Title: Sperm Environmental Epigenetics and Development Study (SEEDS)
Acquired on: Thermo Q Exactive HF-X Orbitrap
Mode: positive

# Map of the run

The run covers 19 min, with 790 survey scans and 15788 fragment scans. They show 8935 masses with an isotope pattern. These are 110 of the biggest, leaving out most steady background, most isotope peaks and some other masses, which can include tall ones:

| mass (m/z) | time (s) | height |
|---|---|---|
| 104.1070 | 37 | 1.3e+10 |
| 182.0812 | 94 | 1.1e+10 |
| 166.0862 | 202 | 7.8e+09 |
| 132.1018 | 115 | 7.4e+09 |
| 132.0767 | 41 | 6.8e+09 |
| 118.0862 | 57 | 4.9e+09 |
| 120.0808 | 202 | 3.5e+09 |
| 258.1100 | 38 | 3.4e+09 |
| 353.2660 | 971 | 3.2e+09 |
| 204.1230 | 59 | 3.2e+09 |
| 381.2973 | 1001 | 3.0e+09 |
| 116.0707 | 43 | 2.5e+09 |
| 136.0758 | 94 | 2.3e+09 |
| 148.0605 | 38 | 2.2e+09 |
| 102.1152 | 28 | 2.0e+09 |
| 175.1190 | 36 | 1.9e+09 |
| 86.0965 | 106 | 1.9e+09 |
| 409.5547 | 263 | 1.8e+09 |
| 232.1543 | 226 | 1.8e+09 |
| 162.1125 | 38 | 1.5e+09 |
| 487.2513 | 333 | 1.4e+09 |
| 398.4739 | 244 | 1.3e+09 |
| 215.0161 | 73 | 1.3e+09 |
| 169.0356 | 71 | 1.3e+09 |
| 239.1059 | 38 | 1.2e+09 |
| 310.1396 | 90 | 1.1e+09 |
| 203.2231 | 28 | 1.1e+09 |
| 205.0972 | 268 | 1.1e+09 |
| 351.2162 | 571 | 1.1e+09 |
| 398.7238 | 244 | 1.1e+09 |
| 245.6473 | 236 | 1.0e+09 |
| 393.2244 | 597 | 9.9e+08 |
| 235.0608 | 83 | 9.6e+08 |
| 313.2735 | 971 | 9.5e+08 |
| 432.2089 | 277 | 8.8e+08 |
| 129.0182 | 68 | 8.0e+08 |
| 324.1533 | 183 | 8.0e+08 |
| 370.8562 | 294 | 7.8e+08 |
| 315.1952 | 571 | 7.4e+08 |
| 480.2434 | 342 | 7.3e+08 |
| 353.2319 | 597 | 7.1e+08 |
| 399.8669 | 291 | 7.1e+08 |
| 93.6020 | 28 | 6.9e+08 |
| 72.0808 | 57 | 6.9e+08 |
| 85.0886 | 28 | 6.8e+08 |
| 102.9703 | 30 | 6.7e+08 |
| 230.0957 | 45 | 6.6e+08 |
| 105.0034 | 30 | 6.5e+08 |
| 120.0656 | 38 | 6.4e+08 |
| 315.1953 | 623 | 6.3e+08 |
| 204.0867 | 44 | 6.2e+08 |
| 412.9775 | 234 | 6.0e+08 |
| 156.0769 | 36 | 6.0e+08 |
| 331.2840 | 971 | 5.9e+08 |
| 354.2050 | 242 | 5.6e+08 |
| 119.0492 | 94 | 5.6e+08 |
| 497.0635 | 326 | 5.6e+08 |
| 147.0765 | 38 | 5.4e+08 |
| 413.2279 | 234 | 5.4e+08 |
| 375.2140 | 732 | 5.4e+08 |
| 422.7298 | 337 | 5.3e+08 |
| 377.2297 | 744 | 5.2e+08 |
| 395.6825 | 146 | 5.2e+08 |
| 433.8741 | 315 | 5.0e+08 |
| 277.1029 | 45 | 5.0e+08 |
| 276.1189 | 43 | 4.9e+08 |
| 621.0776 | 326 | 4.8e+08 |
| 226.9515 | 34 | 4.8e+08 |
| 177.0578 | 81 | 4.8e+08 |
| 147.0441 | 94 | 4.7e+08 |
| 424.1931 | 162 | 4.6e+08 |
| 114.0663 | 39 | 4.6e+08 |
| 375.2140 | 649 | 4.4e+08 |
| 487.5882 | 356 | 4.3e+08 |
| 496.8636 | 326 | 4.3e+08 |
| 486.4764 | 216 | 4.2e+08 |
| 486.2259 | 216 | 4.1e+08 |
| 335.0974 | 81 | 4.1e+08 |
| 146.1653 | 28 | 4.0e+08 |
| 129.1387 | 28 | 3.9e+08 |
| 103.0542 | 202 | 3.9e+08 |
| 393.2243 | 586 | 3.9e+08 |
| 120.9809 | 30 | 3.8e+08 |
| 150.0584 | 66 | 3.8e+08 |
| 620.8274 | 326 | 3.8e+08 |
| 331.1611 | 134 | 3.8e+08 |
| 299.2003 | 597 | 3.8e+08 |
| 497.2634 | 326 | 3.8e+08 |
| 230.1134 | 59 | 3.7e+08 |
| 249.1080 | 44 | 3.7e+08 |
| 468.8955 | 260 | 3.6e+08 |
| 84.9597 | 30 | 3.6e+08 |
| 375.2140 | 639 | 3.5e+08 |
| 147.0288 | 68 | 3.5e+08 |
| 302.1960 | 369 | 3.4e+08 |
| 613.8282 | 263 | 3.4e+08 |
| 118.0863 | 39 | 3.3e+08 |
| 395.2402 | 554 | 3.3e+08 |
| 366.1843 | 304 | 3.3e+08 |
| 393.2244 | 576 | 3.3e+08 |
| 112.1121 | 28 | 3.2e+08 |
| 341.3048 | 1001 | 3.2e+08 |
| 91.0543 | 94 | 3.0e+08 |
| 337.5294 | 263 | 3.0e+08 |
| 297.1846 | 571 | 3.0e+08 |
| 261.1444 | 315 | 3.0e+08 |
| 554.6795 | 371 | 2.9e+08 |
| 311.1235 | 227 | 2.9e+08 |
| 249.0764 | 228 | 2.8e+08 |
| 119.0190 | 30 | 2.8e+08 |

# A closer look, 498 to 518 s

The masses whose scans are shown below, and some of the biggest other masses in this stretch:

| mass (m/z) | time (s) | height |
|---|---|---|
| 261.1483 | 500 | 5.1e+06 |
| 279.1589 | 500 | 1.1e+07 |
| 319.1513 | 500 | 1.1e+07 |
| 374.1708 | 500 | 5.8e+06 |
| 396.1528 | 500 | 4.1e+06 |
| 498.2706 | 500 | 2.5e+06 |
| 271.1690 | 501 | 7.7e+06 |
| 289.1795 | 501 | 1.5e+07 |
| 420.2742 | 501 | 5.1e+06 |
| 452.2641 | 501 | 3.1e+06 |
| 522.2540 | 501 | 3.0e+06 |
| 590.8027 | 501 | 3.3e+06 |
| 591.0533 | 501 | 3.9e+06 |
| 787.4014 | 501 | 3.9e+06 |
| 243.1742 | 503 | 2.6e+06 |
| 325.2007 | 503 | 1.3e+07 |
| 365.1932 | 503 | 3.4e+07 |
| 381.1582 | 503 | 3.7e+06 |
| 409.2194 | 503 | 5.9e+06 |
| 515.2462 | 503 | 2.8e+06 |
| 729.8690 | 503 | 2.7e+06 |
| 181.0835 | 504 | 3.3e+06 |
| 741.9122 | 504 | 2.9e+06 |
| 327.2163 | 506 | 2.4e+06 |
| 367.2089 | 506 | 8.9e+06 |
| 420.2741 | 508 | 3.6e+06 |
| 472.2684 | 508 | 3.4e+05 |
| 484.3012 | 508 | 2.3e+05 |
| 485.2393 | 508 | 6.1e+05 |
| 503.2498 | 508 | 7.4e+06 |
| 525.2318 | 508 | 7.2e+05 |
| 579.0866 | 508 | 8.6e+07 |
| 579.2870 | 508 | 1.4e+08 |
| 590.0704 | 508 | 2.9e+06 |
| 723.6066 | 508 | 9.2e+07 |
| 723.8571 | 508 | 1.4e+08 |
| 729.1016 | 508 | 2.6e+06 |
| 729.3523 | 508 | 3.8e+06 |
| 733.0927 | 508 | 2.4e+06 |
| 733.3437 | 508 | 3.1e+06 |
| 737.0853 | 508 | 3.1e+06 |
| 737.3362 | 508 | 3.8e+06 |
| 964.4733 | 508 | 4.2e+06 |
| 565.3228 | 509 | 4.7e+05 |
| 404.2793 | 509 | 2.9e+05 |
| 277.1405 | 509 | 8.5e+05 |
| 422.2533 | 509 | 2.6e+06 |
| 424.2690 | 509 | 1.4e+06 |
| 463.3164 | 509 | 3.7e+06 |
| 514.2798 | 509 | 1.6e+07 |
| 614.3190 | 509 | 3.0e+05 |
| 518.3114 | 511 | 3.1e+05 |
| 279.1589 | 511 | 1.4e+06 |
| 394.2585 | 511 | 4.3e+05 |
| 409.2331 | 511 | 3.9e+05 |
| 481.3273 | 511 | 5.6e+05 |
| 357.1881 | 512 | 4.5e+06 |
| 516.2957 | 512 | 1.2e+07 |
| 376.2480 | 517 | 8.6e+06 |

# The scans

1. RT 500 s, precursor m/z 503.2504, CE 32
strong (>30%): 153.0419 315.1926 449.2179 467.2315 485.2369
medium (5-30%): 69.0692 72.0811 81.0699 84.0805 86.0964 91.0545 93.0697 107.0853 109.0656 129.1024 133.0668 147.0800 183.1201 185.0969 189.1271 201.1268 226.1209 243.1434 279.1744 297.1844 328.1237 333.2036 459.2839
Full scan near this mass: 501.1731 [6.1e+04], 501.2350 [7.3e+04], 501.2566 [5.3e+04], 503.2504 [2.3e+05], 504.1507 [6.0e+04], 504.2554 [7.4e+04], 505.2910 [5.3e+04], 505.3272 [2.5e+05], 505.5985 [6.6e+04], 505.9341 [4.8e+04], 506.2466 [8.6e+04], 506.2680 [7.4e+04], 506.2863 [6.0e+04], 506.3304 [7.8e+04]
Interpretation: Losses from the precursor: 3 H2O to 449.2179. By mass alone: 129.1024 C6H13N2O+, 107.0853 C8H11+, 93.0697 C7H9+, 91.0545 C7H7+, 86.0964 C5H12N+, 84.0805 C5H10N+, 81.0699 C6H9+, 72.0811 C4H10N+. Often a marker: 84.0805 (lysine or pipecolate immonium); isomers are possible. No confident formula. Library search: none.

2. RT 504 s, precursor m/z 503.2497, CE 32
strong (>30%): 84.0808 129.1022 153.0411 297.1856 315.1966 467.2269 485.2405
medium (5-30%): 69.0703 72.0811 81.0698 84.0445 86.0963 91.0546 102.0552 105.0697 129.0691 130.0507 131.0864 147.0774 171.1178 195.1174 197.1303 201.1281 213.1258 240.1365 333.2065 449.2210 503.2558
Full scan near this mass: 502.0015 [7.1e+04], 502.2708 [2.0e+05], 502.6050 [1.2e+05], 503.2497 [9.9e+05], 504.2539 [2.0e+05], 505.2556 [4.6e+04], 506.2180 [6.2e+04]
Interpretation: Losses from the precursor: H2O to 485.2405. By mass alone: 129.1022 C6H13N2O+, 105.0697 C8H9+, 102.0552 C4H8NO2+, 91.0546 C7H7+, 86.0963 C5H12N+, 84.0808 C5H10N+, 84.0445 C4H6NO+, 81.0698 C6H9+, 72.0811 C4H10N+, 69.0703 C5H9+. Often a marker: 86.0963 (leucine or isoleucine immonium), 84.0808 (lysine or pipecolate immonium), 84.0445 (glutamate or glutamine fragment); isomers are possible. No confident formula. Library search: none.

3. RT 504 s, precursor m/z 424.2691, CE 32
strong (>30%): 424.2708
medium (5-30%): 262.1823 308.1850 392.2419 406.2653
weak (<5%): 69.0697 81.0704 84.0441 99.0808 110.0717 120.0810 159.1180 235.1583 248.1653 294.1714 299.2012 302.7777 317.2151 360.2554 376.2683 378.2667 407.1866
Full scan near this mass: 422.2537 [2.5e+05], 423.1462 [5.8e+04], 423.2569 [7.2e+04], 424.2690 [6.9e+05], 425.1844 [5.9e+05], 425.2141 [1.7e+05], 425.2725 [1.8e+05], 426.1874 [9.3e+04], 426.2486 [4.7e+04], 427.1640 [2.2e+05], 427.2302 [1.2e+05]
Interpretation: Best ion formula, uncertain: C23H38NO6+.

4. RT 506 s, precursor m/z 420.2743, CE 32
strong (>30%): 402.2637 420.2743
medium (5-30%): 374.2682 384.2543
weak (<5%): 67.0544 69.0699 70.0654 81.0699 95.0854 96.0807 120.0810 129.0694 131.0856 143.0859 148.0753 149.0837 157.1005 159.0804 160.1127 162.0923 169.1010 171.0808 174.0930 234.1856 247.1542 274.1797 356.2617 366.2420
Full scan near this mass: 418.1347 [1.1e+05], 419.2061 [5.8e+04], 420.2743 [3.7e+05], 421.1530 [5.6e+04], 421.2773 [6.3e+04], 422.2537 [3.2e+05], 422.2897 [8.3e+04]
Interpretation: Likely formula C24H37NO5 ([M+H]+, ion C24H38NO5+). Estimated probability 0.86.
Ranked candidates for C24H37NO5 [M+H]+: Aspochalasin E, CC1=CC2C=C(C)C(C)C3C(CC(C)C)NC(=O)C23C(=O)CC(O)C(O)C(O)CC1 0.15; something else 0.85
Peaks: 70.0654 = C4H8N+; 81.0699 = C6H9+; 120.0810 = C8H10N+; 131.0856 = C10H11+; 366.2420 = C24H32NO2+ (loss of 3 H2O); 374.2682 = C23H36NO3+ (loss of CH2O2); 384.2543 = C24H34NO3+ (loss of 2 H2O); 402.2637 = C24H36NO4+ (loss of H2O); 420.2743 = precursor

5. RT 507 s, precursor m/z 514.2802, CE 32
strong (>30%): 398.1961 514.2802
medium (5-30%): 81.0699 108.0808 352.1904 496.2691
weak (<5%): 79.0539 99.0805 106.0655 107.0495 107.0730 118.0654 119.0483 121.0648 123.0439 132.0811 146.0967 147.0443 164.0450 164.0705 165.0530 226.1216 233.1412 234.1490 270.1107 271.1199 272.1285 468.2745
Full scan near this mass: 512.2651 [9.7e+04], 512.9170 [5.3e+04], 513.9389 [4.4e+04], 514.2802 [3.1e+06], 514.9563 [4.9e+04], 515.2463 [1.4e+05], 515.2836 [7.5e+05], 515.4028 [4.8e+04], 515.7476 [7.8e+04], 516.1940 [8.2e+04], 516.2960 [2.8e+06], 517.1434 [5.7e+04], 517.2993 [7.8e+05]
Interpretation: Best ion formula, uncertain: C29H40NO7+. Estimated probability 0.81.
Peaks: 81.0699 = C6H9+; 99.0805 = C6H11O+; 106.0655 = C7H8N+; 107.0495 = C7H7O+; 108.0808 = C7H10N+; 118.0654 = C8H8N+; 121.0648 = C8H9O+; 123.0439 = C7H7O2+; 132.0811 = C9H10N+; 146.0967 = C10H12N+; 147.0443 = C9H7O2+; 164.0705 = C9H10NO2+; 233.1412 = C14H19NO2+•; 234.1490 = C14H20NO2+; 271.1199 = C16H17NO3+•; 272.1285 = C16H18NO3+; 352.1904 = C22H26NO3+; 398.1961 = C23H28NO5+; 496.2691 = C29H38NO6+ (loss of H2O); 514.2802 = precursor

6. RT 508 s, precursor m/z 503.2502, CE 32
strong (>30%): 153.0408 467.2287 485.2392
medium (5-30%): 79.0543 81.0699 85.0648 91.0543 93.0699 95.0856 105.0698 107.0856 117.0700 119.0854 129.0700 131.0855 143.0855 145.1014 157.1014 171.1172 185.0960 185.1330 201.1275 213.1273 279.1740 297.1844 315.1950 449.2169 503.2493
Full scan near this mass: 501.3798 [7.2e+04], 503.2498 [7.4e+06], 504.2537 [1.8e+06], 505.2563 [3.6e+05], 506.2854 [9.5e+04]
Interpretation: Losses from the precursor: H2O to 485.2392, 2 H2O to 467.2287. Ranked ion formulas (unconfirmed): C25H35N4O7+, score 0.64. The first would be C25H34N4O7 as [M+H]+. Assuming C25H35N4O7+: assigned ions: 485.2392 C25H33N4O6+, 467.2287 C25H31N4O5+, 315.1950 C20H27O3+, 297.1844 C20H25O2+, 279.1740 C20H23O+, 213.1273 C15H17O+, 201.1275 C14H17O+, 185.1330 C14H17+, 185.0960 C13H13O+, 171.1172 C13H15+, 157.1014 C12H13+, 153.0408 C5H5N4O2+, 145.1014 C11H13+, 143.0855 C11H11+, 131.0855 C10H11+, 129.0700 C10H9+, 119.0854 C9H11+, 117.0700 C9H9+, 107.0856 C8H11+, 105.0698 C8H9+, 95.0856 C7H11+, 93.0699 C7H9+, 91.0543 C7H7+, 85.0648 C5H9O+, 81.0699 C6H9+, 79.0543 C6H7+. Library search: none.

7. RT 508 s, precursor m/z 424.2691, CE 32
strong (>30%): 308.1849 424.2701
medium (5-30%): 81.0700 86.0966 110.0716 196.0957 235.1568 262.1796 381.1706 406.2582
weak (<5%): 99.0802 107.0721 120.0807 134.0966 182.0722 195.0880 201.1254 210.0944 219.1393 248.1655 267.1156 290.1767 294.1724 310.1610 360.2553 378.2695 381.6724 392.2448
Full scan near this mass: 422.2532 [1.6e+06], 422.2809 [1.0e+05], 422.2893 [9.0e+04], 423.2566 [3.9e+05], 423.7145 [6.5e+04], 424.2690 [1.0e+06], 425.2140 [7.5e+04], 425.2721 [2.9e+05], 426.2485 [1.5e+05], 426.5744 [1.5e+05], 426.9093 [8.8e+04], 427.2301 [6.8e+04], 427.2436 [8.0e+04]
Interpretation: Best ion formula, uncertain: C23H38NO6+. Estimated probability 0.83.
Ranked candidates for C23H37NO6 [M+H]+: Lappaconine, CCN1CC2(O)CCC(OC)C34C1C(CC23)C1(O)CC(OC)C2CC4C1(O)C2OC 0.10; CCN1CC2(COC)CCC(O)C34C5CC6C(OC)CC(O)(C5C6O)C(O)(CC23)C14 0.09; something else 0.81
Peaks: 81.0700 = C6H9+; 86.0966 = C5H12N+; 99.0802 = C6H11O+; 120.0807 = C8H10N+; 134.0966 = C9H12N+; 235.1568 = C14H21NO2+•; 248.1655 = C15H22NO2+; 262.1796 = C16H24NO2+; 308.1849 = C17H26NO4+; 392.2448 = C22H34NO5+ (loss of CH4O); 406.2582 = C23H36NO5+ (loss of H2O); 424.2701 = precursor

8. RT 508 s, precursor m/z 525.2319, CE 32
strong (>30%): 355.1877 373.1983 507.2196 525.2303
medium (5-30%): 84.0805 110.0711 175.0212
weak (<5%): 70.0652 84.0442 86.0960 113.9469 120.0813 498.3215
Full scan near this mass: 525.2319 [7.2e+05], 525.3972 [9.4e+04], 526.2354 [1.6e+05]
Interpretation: By mass alone: 110.0711 C5H8N3+, 84.0805 C5H10N+. No confident formula. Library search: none.

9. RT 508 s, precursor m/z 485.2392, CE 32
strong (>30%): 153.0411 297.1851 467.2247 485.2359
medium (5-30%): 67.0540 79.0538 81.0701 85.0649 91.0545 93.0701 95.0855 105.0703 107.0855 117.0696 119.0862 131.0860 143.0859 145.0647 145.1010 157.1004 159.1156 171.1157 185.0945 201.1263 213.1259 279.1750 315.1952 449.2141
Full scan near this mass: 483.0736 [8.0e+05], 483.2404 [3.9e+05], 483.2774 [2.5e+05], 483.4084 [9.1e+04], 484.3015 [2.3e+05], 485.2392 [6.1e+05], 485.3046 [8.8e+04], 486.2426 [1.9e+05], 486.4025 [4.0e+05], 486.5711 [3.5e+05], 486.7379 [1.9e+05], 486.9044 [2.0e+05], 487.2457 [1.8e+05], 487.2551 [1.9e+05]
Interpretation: By mass alone: 145.1010 C11H13+, 143.0859 C11H11+, 131.0860 C10H11+, 119.0862 C9H11+, 117.0696 C9H9+, 107.0855 C8H11+, 105.0703 C8H9+, 95.0855 C7H11+, 93.0701 C7H9+, 91.0545 C7H7+, 85.0649 C5H9O+, 81.0701 C6H9+, 79.0538 C6H7+, 67.0540 C5H7+. Often a marker: 91.0545 (benzyl or tropylium); isomers are possible. No confident formula. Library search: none.

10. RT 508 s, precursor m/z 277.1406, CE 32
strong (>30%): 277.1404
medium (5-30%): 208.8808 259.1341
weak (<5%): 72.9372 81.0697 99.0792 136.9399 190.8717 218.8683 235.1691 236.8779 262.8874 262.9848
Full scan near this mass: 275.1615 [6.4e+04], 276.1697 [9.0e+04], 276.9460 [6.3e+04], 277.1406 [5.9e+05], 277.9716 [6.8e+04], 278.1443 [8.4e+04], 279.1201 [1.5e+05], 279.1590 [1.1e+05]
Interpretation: Likely inorganic or metal-containing ion. A better scan would help confirm this. Estimated probability 0.78.

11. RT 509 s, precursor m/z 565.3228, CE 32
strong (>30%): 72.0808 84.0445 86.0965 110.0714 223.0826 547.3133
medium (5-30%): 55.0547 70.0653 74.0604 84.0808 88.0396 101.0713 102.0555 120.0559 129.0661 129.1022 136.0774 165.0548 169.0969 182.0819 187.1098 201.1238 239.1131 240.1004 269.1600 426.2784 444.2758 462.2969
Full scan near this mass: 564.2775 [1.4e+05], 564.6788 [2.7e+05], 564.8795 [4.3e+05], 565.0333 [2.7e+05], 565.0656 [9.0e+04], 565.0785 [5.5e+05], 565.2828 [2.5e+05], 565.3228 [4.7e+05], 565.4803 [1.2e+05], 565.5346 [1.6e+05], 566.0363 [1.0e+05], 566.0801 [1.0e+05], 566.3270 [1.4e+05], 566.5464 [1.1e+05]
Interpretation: Likely formula C28H44N4O8 ([M+H]+, ion C28H45N4O8+). Estimated probability 0.77. The spectrum may be mixed.
Peaks: 55.0547 = C4H7+; 70.0653 = C4H8N+; 72.0808 = C4H10N+; 74.0604 = C3H8NO+; 84.0445 = C4H6NO+; 84.0808 = C5H10N+; 86.0965 = C5H12N+; 88.0396 = C3H6NO2+; 101.0713 = C4H9N2O+; 102.0555 = C4H8NO2+; 110.0714 = C5H8N3+; 120.0559 = C6H6N3+; 129.0661 = C5H9N2O2+; 129.1022 = C6H13N2O+; 165.0548 = C9H9O3+; 169.0969 = C8H13N2O2+; 182.0819 = C9H12NO3+; 201.1238 = C9H17N2O3+; 223.0826 = C9H11N4O3+; 444.2758 = C26H38NO5+; 462.2969 = C25H40N3O5+; 547.3133 = C28H43N4O7+ (loss of H2O)

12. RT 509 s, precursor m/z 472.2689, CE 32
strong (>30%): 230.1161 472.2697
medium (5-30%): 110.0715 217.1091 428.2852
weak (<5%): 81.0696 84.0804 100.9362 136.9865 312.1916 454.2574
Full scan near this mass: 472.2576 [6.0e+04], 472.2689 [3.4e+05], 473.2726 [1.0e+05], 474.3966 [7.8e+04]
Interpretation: Best ion formula, uncertain: C25H39NNaO6+. This ion alone may not settle the call. Estimated probability 0.65.
Peaks: 81.0696 = C6H9+; 84.0804 = C5H10N+; 217.1091 = C13H15NO2+•; 230.1161 = C12H17NNaO2+; 454.2574 = C25H37NNaO5+ (loss of H2O); 472.2697 = precursor

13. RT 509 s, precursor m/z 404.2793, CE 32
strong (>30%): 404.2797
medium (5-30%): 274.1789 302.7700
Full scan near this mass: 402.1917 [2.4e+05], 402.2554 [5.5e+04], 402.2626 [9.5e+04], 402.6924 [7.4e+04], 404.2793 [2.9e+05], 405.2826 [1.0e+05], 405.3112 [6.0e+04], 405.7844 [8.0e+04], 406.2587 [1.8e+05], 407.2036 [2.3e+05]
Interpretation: Best ion formula, uncertain: C24H38NO4+. A better scan would help confirm this.

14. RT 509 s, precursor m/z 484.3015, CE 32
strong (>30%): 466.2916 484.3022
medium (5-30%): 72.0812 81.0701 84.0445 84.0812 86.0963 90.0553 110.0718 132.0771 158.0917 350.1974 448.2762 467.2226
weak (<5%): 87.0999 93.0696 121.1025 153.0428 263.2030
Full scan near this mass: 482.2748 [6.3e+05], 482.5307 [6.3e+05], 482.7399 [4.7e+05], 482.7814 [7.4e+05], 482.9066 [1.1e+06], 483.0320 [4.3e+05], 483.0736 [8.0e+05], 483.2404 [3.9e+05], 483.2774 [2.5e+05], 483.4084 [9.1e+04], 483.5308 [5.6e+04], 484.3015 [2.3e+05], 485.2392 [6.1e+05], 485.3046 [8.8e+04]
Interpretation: Best ion formula, uncertain: C24H42N3O7+. This ion alone may not settle the call. Estimated probability 0.53.
Peaks: 72.0812 = C4H10N+; 81.0701 = C6H9+; 84.0445 = C4H6NO+; 84.0812 = C5H10N+; 86.0963 = C5H12N+; 90.0553 = C3H8NO2+; 93.0696 = C7H9+; 110.0718 = C5H8N3+; 132.0771 = C4H10N3O2+; 158.0917 = C6H12N3O2+; 350.1974 = C19H28NO5+; 466.2916 = C24H40N3O6+ (loss of H2O); 484.3022 = precursor

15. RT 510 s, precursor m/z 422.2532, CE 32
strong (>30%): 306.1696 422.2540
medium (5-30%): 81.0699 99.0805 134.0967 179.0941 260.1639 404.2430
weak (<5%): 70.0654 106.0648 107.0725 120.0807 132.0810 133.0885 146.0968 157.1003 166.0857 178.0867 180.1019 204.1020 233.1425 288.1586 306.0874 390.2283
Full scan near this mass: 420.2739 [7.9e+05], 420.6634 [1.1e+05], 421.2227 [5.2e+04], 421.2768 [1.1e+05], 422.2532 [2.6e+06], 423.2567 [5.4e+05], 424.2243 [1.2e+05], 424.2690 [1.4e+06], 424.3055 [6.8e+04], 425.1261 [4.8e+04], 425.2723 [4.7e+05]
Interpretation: Best ion formula, uncertain: C23H36NO6+. Estimated probability 0.51.
Peaks: 70.0654 = C4H8N+; 81.0699 = C6H9+; 99.0805 = C6H11O+; 132.0810 = C9H10N+; 134.0967 = C9H12N+; 178.0867 = C10H12NO2+; 179.0941 = C10H13NO2+•; 180.1019 = C10H14NO2+; 260.1639 = C16H22NO2+; 306.1696 = C17H24NO4+; 404.2430 = C23H34NO5+ (loss of H2O); 422.2540 = precursor

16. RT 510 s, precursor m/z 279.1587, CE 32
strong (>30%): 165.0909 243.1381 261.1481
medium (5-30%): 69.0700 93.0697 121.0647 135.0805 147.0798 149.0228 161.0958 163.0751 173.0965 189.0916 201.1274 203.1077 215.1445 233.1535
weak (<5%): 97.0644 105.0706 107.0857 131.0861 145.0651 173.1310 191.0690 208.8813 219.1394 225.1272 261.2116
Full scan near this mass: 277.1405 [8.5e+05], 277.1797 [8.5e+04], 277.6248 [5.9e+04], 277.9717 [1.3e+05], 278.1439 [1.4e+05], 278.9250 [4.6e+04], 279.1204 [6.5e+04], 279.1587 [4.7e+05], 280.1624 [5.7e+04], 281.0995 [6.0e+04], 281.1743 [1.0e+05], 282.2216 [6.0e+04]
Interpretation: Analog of 9a-hydroxy-3,4a,5-trimethyl-5,6,7,8,8a,9-hexahydro-4H-benzo[f][1]benzofuran-2-one (CC1=C2CC3(C)C(C)CCCC3CC2(O)OC1=O); mass difference +27.9949, +CO. So [M+H]+ of C16H22O4. The link is tentative.
Peaks: 69.0700 = C5H9+; 93.0697 = C7H9+; 97.0644 = C6H9O+; 105.0706 = C8H9+; 107.0857 = C8H11+; 121.0647 = C8H9O+; 131.0861 = C10H11+; 135.0805 = C9H11O+; 145.0651 = C10H9O+; 147.0798 = C10H11O+; 161.0958 = C11H13O+; 163.0751 = C10H11O2+; 165.0909 = C10H13O2+; 173.0965 = C12H13O+; 225.1272 = C16H17O+ (loss of 3 H2O); 233.1535 = C15H21O2+ (loss of CH2O2); 243.1381 = C16H19O2+ (loss of 2 H2O); 261.1481 = C16H21O3+ (loss of H2O)

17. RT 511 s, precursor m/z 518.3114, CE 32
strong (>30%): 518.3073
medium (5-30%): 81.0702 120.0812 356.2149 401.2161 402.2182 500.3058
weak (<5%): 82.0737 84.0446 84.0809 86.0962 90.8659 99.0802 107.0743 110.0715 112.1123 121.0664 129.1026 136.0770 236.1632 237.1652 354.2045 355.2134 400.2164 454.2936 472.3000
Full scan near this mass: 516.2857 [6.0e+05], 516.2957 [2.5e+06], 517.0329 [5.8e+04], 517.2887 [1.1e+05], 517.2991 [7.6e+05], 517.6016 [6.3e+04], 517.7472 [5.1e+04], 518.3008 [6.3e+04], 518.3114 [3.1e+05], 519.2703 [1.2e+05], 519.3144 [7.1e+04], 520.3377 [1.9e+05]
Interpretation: By mass alone: 129.1026 C6H13N2O+, 120.0812 C8H10N+, 112.1123 C7H14N+, 110.0715 C5H8N3+, 99.0802 C6H11O+, 86.0962 C5H12N+, 84.0809 C5H10N+, 84.0446 C4H6NO+, 81.0702 C6H9+. Often a marker: 120.0812 (phenylalanine immonium), 110.0715 (histidine immonium); isomers are possible. No confident formula. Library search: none.

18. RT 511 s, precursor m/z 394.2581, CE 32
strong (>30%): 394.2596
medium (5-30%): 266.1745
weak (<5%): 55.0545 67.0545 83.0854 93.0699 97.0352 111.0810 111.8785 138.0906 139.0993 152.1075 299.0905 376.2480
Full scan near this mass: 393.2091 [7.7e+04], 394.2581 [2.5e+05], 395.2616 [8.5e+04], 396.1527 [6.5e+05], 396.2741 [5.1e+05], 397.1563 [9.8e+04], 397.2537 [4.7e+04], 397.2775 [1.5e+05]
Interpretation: Composition C22H36NO5+; not identified further. Estimated probability 0.98.
Peaks: 55.0545 = C4H7+; 67.0545 = C5H7+; 83.0854 = C6H11+; 93.0699 = C7H9+; 111.0810 = C7H11O+; 138.0906 = C8H12NO+; 152.1075 = C9H14NO+; 266.1745 = C15H24NO3+; 376.2480 = C22H34NO4+ (loss of H2O); 394.2596 = precursor

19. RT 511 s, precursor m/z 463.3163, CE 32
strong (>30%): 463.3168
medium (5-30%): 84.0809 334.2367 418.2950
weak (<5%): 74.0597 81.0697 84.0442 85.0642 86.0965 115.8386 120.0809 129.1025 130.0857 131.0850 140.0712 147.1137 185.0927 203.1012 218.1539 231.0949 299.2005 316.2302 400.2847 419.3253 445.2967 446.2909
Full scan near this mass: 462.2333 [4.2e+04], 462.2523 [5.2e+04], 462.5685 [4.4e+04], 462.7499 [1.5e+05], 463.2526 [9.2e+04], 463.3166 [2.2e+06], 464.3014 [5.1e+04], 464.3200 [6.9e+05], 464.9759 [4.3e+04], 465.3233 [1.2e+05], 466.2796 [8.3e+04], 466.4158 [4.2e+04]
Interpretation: Best ion formula, uncertain: C26H43N2O5+. A better scan would help confirm this. Estimated probability 0.73.
Peaks: 74.0597 = C3H8NO+; 84.0809 = C5H10N+; 86.0965 = C5H12N+; 130.0857 = C6H12NO2+; 334.2367 = C20H32NO3+; 400.2847 = C25H38NO3+ (loss of CH5NO2); 418.2950 = C25H40NO4+ (loss of CH3NO); 463.3168 = precursor

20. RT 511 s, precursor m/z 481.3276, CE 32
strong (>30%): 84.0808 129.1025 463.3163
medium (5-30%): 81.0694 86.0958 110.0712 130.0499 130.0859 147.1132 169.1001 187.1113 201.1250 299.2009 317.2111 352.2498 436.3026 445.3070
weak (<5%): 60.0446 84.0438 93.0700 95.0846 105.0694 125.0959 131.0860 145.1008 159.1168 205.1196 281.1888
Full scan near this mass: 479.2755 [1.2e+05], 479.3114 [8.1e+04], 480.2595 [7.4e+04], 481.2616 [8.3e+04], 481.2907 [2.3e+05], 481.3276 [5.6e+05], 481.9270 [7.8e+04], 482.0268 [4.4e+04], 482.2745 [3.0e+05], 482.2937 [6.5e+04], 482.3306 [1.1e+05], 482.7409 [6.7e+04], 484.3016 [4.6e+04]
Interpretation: Composition C26H45N2O6+; not identified further. Estimated probability 0.97.
Peaks: 60.0446 = C2H6NO+; 81.0694 = C6H9+; 84.0438 = C4H6NO+; 84.0808 = C5H10N+; 86.0958 = C5H12N+; 93.0700 = C7H9+; 105.0694 = C8H9+; 129.1025 = C6H13N2O+; 130.0499 = C5H8NO3+; 130.0859 = C6H12NO2+; 145.1008 = C11H13+; 147.1132 = C6H15N2O2+; 159.1168 = C12H15+; 187.1113 = C13H15O+; 317.2111 = C20H29O3+; 352.2498 = C20H34NO4+; 445.3070 = C26H41N2O4+ (loss of 2 H2O); 463.3163 = C26H43N2O5+ (loss of H2O)

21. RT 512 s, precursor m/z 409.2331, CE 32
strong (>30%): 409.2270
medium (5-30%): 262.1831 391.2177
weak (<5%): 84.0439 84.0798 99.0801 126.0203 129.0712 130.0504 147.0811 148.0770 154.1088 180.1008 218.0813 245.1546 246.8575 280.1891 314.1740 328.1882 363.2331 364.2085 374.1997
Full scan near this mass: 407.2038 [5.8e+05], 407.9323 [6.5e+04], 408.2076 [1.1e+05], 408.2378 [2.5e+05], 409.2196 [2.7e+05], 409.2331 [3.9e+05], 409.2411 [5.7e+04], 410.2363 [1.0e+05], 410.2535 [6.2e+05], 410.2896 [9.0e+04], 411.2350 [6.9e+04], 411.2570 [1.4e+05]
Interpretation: By mass alone: 154.1088 C6H12N5+, 130.0504 C5H8NO3+, 99.0801 C6H11O+, 84.0439 C4H6NO+. Often a marker: 84.0439 (glutamate or glutamine fragment); isomers are possible. No confident formula. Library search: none.

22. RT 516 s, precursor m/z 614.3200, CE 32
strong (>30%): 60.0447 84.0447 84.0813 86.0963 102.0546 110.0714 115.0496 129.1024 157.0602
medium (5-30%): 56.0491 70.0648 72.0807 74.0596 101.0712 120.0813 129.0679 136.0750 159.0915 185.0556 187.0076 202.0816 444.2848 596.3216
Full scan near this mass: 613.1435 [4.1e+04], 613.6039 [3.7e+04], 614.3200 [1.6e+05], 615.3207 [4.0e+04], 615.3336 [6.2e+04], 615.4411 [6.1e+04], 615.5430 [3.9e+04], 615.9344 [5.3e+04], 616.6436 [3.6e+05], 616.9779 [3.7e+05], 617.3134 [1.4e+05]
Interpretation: By mass alone: 159.0915 C10H11N2+, 129.1024 C6H13N2O+, 120.0813 C8H10N+, 110.0714 C5H8N3+, 102.0546 C4H8NO2+, 101.0712 C4H9N2O+, 86.0963 C5H12N+, 84.0813 C5H10N+, 84.0447 C4H6NO+, 74.0596 C3H8NO+, 72.0807 C4H10N+, 70.0648 C4H8N+, 60.0447 C2H6NO+, 56.0491 C3H6N+. Often a marker: 110.0714 (histidine immonium), 86.0963 (leucine or isoleucine immonium), 84.0813 (lysine or pipecolate immonium); isomers are possible. Ranked ion formulas (unconfirmed): C34H45N3NaO6+, score 0.10. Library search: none.

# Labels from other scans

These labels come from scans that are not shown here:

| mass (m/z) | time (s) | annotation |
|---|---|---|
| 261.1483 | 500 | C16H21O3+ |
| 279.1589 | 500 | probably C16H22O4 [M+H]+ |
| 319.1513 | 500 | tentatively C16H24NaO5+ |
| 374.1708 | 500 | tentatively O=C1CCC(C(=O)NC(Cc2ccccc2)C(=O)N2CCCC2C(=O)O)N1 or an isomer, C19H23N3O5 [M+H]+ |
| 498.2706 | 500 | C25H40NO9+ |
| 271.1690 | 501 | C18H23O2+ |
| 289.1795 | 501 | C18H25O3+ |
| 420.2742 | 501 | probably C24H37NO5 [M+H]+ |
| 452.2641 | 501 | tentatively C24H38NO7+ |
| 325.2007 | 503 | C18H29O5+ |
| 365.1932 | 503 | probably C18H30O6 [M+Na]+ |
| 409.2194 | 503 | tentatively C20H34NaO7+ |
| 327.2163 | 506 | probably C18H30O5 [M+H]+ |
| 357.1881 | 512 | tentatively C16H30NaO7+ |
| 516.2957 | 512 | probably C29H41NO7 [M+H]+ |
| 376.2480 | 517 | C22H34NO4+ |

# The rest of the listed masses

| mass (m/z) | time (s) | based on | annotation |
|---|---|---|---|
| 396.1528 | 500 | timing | probably [M+Na]+ of the molecule that gives 374.1708 (C19H23N3O5) |
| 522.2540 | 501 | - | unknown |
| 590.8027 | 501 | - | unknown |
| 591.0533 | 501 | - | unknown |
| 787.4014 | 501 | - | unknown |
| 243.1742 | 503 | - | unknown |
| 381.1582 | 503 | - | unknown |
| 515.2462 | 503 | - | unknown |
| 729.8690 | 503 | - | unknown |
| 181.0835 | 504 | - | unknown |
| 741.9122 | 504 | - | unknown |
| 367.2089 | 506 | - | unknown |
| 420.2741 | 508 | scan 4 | probably C24H37NO5 [M+H]+ |
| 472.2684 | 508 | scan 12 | tentatively C25H39NNaO6+ |
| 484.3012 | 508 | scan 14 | tentatively C24H42N3O7+ |
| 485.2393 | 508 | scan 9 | unknown |
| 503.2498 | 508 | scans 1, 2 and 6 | unknown |
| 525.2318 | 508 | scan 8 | unknown |
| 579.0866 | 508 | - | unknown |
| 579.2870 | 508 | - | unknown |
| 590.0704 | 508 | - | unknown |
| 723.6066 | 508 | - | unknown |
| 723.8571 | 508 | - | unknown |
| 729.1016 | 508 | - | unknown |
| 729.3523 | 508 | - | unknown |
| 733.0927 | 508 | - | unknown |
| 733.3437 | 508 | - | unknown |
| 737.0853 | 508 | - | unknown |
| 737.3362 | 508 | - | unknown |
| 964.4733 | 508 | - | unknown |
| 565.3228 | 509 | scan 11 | probably C28H44N4O8 [M+H]+ (the spectrum may be mixed) |
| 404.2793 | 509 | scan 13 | tentatively C24H38NO4+ |
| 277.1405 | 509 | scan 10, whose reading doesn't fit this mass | unknown |
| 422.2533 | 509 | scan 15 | tentatively C23H36NO6+ |
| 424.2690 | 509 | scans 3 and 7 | tentatively C23H38NO6+ |
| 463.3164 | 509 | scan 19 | tentatively C26H43N2O5+ |
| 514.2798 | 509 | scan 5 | tentatively C29H40NO7+ |
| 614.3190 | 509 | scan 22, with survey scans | probably an isotope peak of 613.8159 |
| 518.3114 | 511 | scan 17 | unknown |
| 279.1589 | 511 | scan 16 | probably C16H22O4 [M+H]+ |
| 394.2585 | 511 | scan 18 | C22H36NO5+ |
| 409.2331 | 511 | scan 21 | unknown |
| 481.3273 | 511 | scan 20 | C26H45N2O6+ |

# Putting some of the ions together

- At 500 s, 2 masses probably come from one molecule, tentatively O=C1CCC(C(=O)NC(Cc2ccccc2)C(=O)N2CCCC2C(=O)O)N1 or an isomer (C19H23N3O5): 374.1708 [M+H]+ and 396.1528 [M+Na]+.